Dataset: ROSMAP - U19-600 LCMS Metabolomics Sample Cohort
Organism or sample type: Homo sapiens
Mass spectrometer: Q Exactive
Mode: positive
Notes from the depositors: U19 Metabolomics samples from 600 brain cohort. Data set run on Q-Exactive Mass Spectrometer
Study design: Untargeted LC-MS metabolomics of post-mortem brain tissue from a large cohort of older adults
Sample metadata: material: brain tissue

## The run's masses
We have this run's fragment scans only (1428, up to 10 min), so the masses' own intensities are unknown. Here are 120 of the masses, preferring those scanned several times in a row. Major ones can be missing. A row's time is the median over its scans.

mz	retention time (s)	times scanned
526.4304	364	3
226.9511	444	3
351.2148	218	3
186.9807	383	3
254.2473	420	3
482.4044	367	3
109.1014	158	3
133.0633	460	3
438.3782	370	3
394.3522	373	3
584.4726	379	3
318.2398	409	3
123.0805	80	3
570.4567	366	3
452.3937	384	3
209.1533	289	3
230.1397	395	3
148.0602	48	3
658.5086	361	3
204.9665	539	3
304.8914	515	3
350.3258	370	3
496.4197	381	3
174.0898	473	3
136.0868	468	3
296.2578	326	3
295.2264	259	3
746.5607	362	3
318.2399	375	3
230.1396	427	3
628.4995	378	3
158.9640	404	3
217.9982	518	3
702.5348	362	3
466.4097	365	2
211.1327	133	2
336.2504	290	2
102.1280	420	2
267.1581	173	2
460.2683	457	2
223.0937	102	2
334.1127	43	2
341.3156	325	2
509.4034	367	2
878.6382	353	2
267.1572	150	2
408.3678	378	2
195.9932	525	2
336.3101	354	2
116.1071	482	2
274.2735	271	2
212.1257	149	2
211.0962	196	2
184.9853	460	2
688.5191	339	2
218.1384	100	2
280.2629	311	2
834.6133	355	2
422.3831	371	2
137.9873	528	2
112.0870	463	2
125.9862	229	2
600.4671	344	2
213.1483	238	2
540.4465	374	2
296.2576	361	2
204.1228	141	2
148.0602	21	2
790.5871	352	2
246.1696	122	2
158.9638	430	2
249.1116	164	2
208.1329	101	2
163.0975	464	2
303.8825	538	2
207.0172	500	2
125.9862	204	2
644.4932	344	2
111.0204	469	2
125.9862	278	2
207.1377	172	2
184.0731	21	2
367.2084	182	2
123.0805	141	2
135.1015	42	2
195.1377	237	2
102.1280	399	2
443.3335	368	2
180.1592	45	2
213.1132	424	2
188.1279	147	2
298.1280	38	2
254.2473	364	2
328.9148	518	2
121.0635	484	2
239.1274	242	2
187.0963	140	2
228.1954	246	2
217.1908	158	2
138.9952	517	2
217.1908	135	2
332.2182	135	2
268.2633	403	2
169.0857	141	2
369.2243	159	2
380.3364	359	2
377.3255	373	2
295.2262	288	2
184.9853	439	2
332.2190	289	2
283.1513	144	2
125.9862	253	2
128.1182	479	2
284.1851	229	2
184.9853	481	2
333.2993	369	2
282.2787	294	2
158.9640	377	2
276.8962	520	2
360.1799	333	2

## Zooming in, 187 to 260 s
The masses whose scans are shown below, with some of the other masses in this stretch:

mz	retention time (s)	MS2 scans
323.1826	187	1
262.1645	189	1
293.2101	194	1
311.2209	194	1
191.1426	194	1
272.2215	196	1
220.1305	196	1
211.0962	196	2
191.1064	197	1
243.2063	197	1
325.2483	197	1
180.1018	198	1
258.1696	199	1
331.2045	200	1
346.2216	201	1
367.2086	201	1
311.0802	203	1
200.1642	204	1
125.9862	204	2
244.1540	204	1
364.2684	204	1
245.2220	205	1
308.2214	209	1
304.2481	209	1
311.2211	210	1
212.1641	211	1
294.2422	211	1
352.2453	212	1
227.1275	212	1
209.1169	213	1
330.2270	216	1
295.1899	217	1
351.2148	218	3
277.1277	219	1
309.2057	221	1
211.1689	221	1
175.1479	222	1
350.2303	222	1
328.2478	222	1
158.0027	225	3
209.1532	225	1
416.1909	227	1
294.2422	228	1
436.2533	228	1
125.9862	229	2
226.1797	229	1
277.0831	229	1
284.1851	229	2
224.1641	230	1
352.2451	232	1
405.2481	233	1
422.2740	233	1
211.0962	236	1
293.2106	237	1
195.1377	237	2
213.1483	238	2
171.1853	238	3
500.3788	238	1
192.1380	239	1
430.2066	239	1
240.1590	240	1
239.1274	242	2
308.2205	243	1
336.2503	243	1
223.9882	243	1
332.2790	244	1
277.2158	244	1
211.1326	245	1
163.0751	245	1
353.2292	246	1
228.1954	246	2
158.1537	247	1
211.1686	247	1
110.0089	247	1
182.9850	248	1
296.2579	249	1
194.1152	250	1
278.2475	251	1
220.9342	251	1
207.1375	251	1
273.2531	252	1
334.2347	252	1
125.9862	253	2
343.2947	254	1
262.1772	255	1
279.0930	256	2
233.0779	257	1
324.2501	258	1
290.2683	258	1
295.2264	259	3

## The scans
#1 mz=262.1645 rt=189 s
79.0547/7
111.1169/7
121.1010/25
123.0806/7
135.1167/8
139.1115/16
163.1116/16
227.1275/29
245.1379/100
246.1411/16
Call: Ion formula C12H24NO5+; adduct and structure open.

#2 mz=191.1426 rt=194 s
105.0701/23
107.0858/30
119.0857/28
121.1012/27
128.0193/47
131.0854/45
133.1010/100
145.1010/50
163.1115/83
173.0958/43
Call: Assigned product ions: 163.1115 C11H15O+, 145.1010 C11H13+, 133.1010 C10H13+, 131.0854 C10H11+, 119.0857 C9H11+, 107.0858 C8H11+. Ion formula C13H19O+; adduct and structure open.

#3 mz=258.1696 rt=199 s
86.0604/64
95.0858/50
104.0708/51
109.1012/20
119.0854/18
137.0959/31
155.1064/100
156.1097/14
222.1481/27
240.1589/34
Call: Peaks explained: 240.1589 C13H22NO3+, 155.1064 C9H15O2+, 137.0959 C9H13O+, 104.0708 C4H10NO2+, 95.0858 C7H11+, 86.0604 C4H8NO+. Ion C13H24NO4+, likely [M+H]+ of C13H23NO4; structure open.

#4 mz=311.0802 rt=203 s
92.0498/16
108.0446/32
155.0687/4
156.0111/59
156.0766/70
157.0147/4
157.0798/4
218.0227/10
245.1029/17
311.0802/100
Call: Fragment formulas: 156.0766 C6H10N3O2+, 156.0111 C6H6NO2S+. [M+H]+ of Sulfadimethoxine (C12H14N4O4S); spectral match. COc1cc(NS(=O)(=O)c2ccc(N)cc2)nc(OC)n1 Could also be Sulfadoxine (COc1ncnc(NS(=O)(=O)c2ccc(N)cc2)c1OC). Belongs to Benzenoids / Benzene and substituted derivatives.

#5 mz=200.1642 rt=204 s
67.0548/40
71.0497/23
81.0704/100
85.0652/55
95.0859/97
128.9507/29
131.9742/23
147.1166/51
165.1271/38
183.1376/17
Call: Assigned ions: 165.1271 C11H17O+, 147.1166 C11H15+, 95.0859 C7H11+, 85.0652 C5H9O+, 81.0704 C6H9+, 67.0548 C5H7+. Ion formula C11H22NO2+; adduct and structure open.

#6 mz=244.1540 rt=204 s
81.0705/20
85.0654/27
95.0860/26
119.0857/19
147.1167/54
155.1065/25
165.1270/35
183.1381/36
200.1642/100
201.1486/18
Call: Assigned ions: 200.1642 C11H22NO2+, 147.1167 C11H15+. Ion formula C12H22NO4+; adduct and structure open.

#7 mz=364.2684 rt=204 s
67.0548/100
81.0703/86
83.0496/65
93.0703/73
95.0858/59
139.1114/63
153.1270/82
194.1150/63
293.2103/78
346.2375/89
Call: Assigned product ions: 153.1270 C10H17O+, 139.1114 C9H15O+, 93.0703 C7H9+, 83.0496 C5H7O+, 81.0703 C6H9+, 67.0548 C5H7+. Ion C18H38NO6+, likely [M+NH4]+ of C18H34O6; structure open. Class: Fatty Acyls.

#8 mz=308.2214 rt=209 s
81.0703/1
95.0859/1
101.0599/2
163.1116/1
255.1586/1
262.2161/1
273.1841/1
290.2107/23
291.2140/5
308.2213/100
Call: Peaks explained: 290.2107 C18H28NO2+, 262.2161 C17H28NO+, 101.0599 C5H9O2+, 95.0859 C7H11+. Ion formula C18H30NO3+; adduct and structure open.

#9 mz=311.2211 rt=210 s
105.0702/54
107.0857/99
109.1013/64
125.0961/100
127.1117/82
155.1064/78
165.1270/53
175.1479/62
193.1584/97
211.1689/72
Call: Fragments: 125.0961 C8H13O+, 107.0857 C8H11+. Ion formula C18H31O4+; adduct and structure open.

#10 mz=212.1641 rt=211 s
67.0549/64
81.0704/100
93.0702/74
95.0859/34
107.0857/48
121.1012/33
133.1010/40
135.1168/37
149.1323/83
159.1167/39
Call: Fragments: 149.1323 C11H17+, 133.1010 C10H13+, 107.0857 C8H11+, 93.0702 C7H9+, 81.0704 C6H9+, 67.0549 C5H7+. Ion formula C12H22NO2+; adduct and structure open.

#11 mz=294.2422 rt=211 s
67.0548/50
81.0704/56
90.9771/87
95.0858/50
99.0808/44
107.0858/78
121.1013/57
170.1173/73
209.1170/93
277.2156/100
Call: Assigned product ions: 277.2156 C18H29O2+, 107.0858 C8H11+. Ion formula C18H32NO2+; adduct and structure open.

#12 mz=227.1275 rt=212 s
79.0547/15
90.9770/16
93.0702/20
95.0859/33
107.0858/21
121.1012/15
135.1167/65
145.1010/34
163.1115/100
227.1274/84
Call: Fragment formulas: 163.1115 C11H15O+, 145.1010 C11H13+, 135.1167 C10H15+. Ion C12H19O4+, likely [M+H]+ of C12H18O4; structure open.

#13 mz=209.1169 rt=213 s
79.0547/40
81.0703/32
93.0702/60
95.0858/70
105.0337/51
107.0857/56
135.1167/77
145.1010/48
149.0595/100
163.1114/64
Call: Comes out with scan 12, and the two masses fit one molecule, C12H18O4, as [M+H]+ there and [M+H-H2O]+ here. So this ion is probably C12H17O3+.

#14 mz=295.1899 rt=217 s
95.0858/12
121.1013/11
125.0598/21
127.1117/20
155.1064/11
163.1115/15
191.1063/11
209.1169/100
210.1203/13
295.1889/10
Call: Assigned ions: 209.1169 C12H17O3+, 163.1115 C11H15O+, 127.1117 C8H15O+, 125.0598 C7H9O2+. Ion formula C17H27O4+; adduct and structure open.

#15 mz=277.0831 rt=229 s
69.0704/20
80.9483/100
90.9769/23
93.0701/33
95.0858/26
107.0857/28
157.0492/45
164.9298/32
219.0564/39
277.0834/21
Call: Ion formula probably C13H18KO4+. Another ion of the same compound would help confirm this.

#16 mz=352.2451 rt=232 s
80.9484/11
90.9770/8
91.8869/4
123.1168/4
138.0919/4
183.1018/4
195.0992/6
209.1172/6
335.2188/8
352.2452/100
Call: Ion formula C18H35NNaO4+; adduct and structure open. Another ion of the same compound would help confirm this.

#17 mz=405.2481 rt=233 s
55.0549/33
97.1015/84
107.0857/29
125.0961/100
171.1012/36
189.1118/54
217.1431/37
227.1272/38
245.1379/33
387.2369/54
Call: Fragments: 387.2369 C20H35O7+, 189.1118 C9H17O4+, 125.0961 C8H13O+, 97.1015 C7H13+. Ion formula probably C20H37O8+.

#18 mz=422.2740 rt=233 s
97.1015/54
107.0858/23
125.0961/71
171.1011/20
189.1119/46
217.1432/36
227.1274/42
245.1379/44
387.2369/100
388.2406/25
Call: Ion formula probably C20H40NO8+.

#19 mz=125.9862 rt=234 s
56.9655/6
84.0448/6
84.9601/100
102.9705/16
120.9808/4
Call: Probably not a sample metabolite as such: calcium adduct ion, CaC3H4NO2+.

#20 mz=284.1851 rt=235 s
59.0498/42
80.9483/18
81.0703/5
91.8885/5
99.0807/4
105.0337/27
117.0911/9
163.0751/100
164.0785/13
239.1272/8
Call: Assigned product ions: 105.0337 C7H5O+, 59.0498 C3H7O+. Ion formula probably C15H26NO4+. Some main peaks are unassigned, so the spectrum may be mixed.

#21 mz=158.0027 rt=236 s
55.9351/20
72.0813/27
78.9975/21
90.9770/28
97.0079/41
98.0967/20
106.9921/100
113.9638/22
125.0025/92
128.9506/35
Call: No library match. Formula: undetermined.

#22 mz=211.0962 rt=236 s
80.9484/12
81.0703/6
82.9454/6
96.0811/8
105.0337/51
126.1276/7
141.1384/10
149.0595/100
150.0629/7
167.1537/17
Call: Ion C11H15O4+, likely [M+H]+ of C11H14O4; structure open. This scan alone may not settle the call.
Candidates for C11H14O4 [M+H]+, with the chance of each: 2-(2-Hydroxyethoxy)ethyl benzoate, O=C(OCCOCCO)c1ccccc1: 0.20 | other: 0.80

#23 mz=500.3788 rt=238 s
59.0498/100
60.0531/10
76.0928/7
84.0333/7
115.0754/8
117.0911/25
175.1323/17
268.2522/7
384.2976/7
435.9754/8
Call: Likely PPG (8), CC(O)COC(C)COC(C)COC(C)COC(C)COC(C)COC(C)COC(C)CO (C24H50O9, [M+NH4]+). Class: Organooxygen compounds. This scan alone may not settle the call.
Candidates for C24H50O9 [M+NH4]+, with the chance of each: PPG (8), CC(O)COC(C)COC(C)COC(C)COC(C)COC(C)COC(C)COC(C)CO: 0.84 | other: 0.16

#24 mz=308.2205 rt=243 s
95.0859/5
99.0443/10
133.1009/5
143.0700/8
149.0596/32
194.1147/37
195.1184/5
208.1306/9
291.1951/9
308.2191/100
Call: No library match. Formula: undetermined. Precursor loses NH3 to 291.1951. Fragments with one fitting formula: 143.0700 C7H11O3+, 133.1009 C10H13+, 99.0443 C5H7O2+, 95.0859 C7H11+.

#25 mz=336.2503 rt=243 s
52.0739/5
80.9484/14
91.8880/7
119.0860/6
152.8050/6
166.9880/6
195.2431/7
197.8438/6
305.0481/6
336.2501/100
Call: Ion formula C18H35NNaO3+; adduct and structure open. Another ion of the same compound would help confirm this.

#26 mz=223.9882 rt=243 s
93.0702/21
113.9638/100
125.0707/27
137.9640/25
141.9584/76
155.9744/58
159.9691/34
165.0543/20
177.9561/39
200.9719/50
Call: Reads as inorganic or metal-containing ion.

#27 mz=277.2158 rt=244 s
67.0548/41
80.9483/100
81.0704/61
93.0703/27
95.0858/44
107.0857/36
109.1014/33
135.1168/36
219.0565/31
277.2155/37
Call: Fragment formulas: 95.0858 C7H11+, 81.0704 C6H9+. Ion formula C18H29O2+; adduct and structure open.

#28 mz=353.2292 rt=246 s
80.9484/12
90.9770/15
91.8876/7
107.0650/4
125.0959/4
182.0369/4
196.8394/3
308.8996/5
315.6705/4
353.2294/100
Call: Ion formula C18H34NaO5+; adduct and structure open. Another ion of the same compound would help confirm this.

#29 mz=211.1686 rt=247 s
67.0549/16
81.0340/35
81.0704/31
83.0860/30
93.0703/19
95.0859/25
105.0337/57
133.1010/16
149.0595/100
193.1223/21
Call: Peaks explained: 95.0859 C7H11+, 83.0860 C6H11+, 81.0704 C6H9+, 81.0340 C5H5O+. Ion C13H23O2+, likely [M+H]+ of C13H22O2; structure open.

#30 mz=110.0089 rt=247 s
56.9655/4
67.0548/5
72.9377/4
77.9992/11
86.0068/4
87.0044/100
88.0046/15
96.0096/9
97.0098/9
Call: Probably not a sample metabolite as such: magnesium adduct ion, MgC3H4NO2+.

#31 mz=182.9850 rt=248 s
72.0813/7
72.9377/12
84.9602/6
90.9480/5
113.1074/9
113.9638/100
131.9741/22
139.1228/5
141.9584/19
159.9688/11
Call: Reads as inorganic or metal-containing ion.

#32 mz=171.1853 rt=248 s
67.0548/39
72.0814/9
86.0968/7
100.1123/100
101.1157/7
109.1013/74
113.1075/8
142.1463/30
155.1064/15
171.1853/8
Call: Assigned ions: 113.1075 C6H13N2+, 100.1123 C6H14N+, 72.0814 C4H10N+, 67.0548 C5H7+. Ion C10H23N2+, likely [M+H]+ of C10H22N2; structure open.

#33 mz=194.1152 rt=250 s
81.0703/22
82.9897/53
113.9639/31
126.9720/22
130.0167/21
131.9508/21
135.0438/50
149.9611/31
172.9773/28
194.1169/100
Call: Reads as inorganic or metal-containing ion. This scan alone may not settle the call.

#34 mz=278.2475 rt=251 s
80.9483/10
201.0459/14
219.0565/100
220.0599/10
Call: Ion formula probably C18H32NO+. This scan alone may not settle the call. Some main peaks are unassigned, so the spectrum may be mixed.

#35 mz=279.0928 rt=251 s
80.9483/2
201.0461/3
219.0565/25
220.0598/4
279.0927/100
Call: Ion formula probably C18H16OP+.

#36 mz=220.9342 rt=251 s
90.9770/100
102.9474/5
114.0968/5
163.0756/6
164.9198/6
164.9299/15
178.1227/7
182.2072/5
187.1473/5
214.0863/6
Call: Reads as inorganic or metal-containing ion.

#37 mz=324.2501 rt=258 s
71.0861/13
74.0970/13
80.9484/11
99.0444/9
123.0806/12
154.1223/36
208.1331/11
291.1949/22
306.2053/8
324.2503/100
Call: Ion formula C17H35NNaO3+; adduct and structure open. Another ion of the same compound would help confirm this.

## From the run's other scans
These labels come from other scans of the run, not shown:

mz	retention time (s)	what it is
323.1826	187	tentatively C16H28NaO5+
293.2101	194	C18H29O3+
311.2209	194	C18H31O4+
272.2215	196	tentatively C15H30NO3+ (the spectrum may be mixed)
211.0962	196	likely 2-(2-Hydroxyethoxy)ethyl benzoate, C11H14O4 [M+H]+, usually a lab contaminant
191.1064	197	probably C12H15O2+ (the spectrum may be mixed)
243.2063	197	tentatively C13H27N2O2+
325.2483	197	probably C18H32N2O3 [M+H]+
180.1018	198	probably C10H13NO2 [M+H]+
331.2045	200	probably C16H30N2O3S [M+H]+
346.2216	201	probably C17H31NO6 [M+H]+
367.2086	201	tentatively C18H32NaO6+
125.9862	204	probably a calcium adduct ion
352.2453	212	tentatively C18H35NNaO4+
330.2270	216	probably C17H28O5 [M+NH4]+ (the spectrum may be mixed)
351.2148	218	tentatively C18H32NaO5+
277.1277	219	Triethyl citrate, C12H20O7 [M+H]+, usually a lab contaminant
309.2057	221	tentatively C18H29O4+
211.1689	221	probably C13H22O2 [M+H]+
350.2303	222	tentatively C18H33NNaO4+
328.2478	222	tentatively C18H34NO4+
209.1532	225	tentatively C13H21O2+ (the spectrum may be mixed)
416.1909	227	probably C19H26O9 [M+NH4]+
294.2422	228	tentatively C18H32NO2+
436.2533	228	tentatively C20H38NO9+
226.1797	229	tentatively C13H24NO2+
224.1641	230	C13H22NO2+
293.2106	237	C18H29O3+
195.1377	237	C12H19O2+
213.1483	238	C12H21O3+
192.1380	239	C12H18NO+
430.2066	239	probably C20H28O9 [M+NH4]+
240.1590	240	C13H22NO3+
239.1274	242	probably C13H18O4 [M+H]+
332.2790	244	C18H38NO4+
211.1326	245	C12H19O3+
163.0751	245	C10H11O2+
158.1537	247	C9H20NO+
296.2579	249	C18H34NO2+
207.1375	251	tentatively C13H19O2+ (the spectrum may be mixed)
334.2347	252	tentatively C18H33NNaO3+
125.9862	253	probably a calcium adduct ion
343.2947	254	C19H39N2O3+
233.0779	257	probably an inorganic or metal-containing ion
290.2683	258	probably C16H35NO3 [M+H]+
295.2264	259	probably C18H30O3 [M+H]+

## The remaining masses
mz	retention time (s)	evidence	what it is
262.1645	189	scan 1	C12H24NO5+
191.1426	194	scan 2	C13H19O+
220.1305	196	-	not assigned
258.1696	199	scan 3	probably C13H23NO4 [M+H]+
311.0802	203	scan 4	putatively Sulfadimethoxine or an isomer, C12H14N4O4S [M+H]+, often an added standard
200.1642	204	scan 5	C11H22NO2+
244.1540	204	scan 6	C12H22NO4+
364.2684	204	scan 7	probably C18H34O6 [M+NH4]+
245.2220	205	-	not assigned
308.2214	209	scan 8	C18H30NO3+
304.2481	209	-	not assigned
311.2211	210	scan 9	C18H31O4+
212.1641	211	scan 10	C12H22NO2+
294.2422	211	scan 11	C18H32NO2+
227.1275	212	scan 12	probably C12H18O4 [M+H]+
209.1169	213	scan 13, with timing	probably [M+H-H2O]+ of the molecule that gives 227.1275 (C12H18O4)
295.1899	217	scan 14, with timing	probably [M+H-H2O]+ of the molecule that gives 330.2270 (C17H28O5)
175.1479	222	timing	probably [M+H-2H2O]+ of the molecule that gives 211.1689 (C13H22O2)
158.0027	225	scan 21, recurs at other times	not assigned (perhaps background, or a peak's tail)
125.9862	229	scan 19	probably a calcium adduct ion
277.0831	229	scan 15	tentatively C13H18KO4+
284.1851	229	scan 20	tentatively C15H26NO4+ (the spectrum may be mixed)
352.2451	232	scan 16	probably C18H35NNaO4+
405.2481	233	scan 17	tentatively C20H37O8+
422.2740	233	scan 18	tentatively C20H40NO8+
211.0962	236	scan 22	probably C11H14O4 [M+H]+
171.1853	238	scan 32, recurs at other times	probably C10H22N2 [M+H]+ (perhaps background, or a peak's tail)
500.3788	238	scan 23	likely PPG (8), C24H50O9 [M+NH4]+, usually a lab contaminant
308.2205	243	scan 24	not assigned
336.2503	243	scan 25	probably C18H35NNaO3+
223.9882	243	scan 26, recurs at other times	probably an inorganic or metal-containing ion (perhaps background, or a peak's tail)
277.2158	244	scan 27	C18H29O2+
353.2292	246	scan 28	probably C18H34NaO5+
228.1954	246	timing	probably [M+NH4]+ of the molecule that gives 211.1686 (C13H22O2)
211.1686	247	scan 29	probably C13H22O2 [M+H]+
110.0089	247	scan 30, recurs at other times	probably a magnesium adduct ion (perhaps background, or a peak's tail)
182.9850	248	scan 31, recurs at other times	probably an inorganic or metal-containing ion (perhaps background, or a peak's tail)
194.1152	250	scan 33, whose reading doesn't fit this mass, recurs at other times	not assigned (perhaps background, or a peak's tail)
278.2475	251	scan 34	tentatively C18H32NO+ (the spectrum may be mixed)
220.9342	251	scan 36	probably an inorganic or metal-containing ion
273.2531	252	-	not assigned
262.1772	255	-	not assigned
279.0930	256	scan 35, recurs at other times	tentatively C18H16OP+ (perhaps background, or a peak's tail)
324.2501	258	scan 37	probably C17H35NNaO3+

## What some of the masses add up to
- At 212 s, 2 masses probably come from one molecule, C12H18O4: 227.1275 [M+H]+ and 209.1169 [M+H-H2O]+.
- At 216 s, 2 masses probably come from one molecule, C17H28O5: 330.2270 [M+NH4]+ and 295.1899 [M+H-H2O]+.
- At 221 s, 2 masses probably come from one molecule, C13H22O2: 211.1689 [M+H]+ and 175.1479 [M+H-2H2O]+.
- At 247 s, 2 masses probably come from one molecule, C13H22O2: 211.1686 [M+H]+ and 228.1954 [M+NH4]+.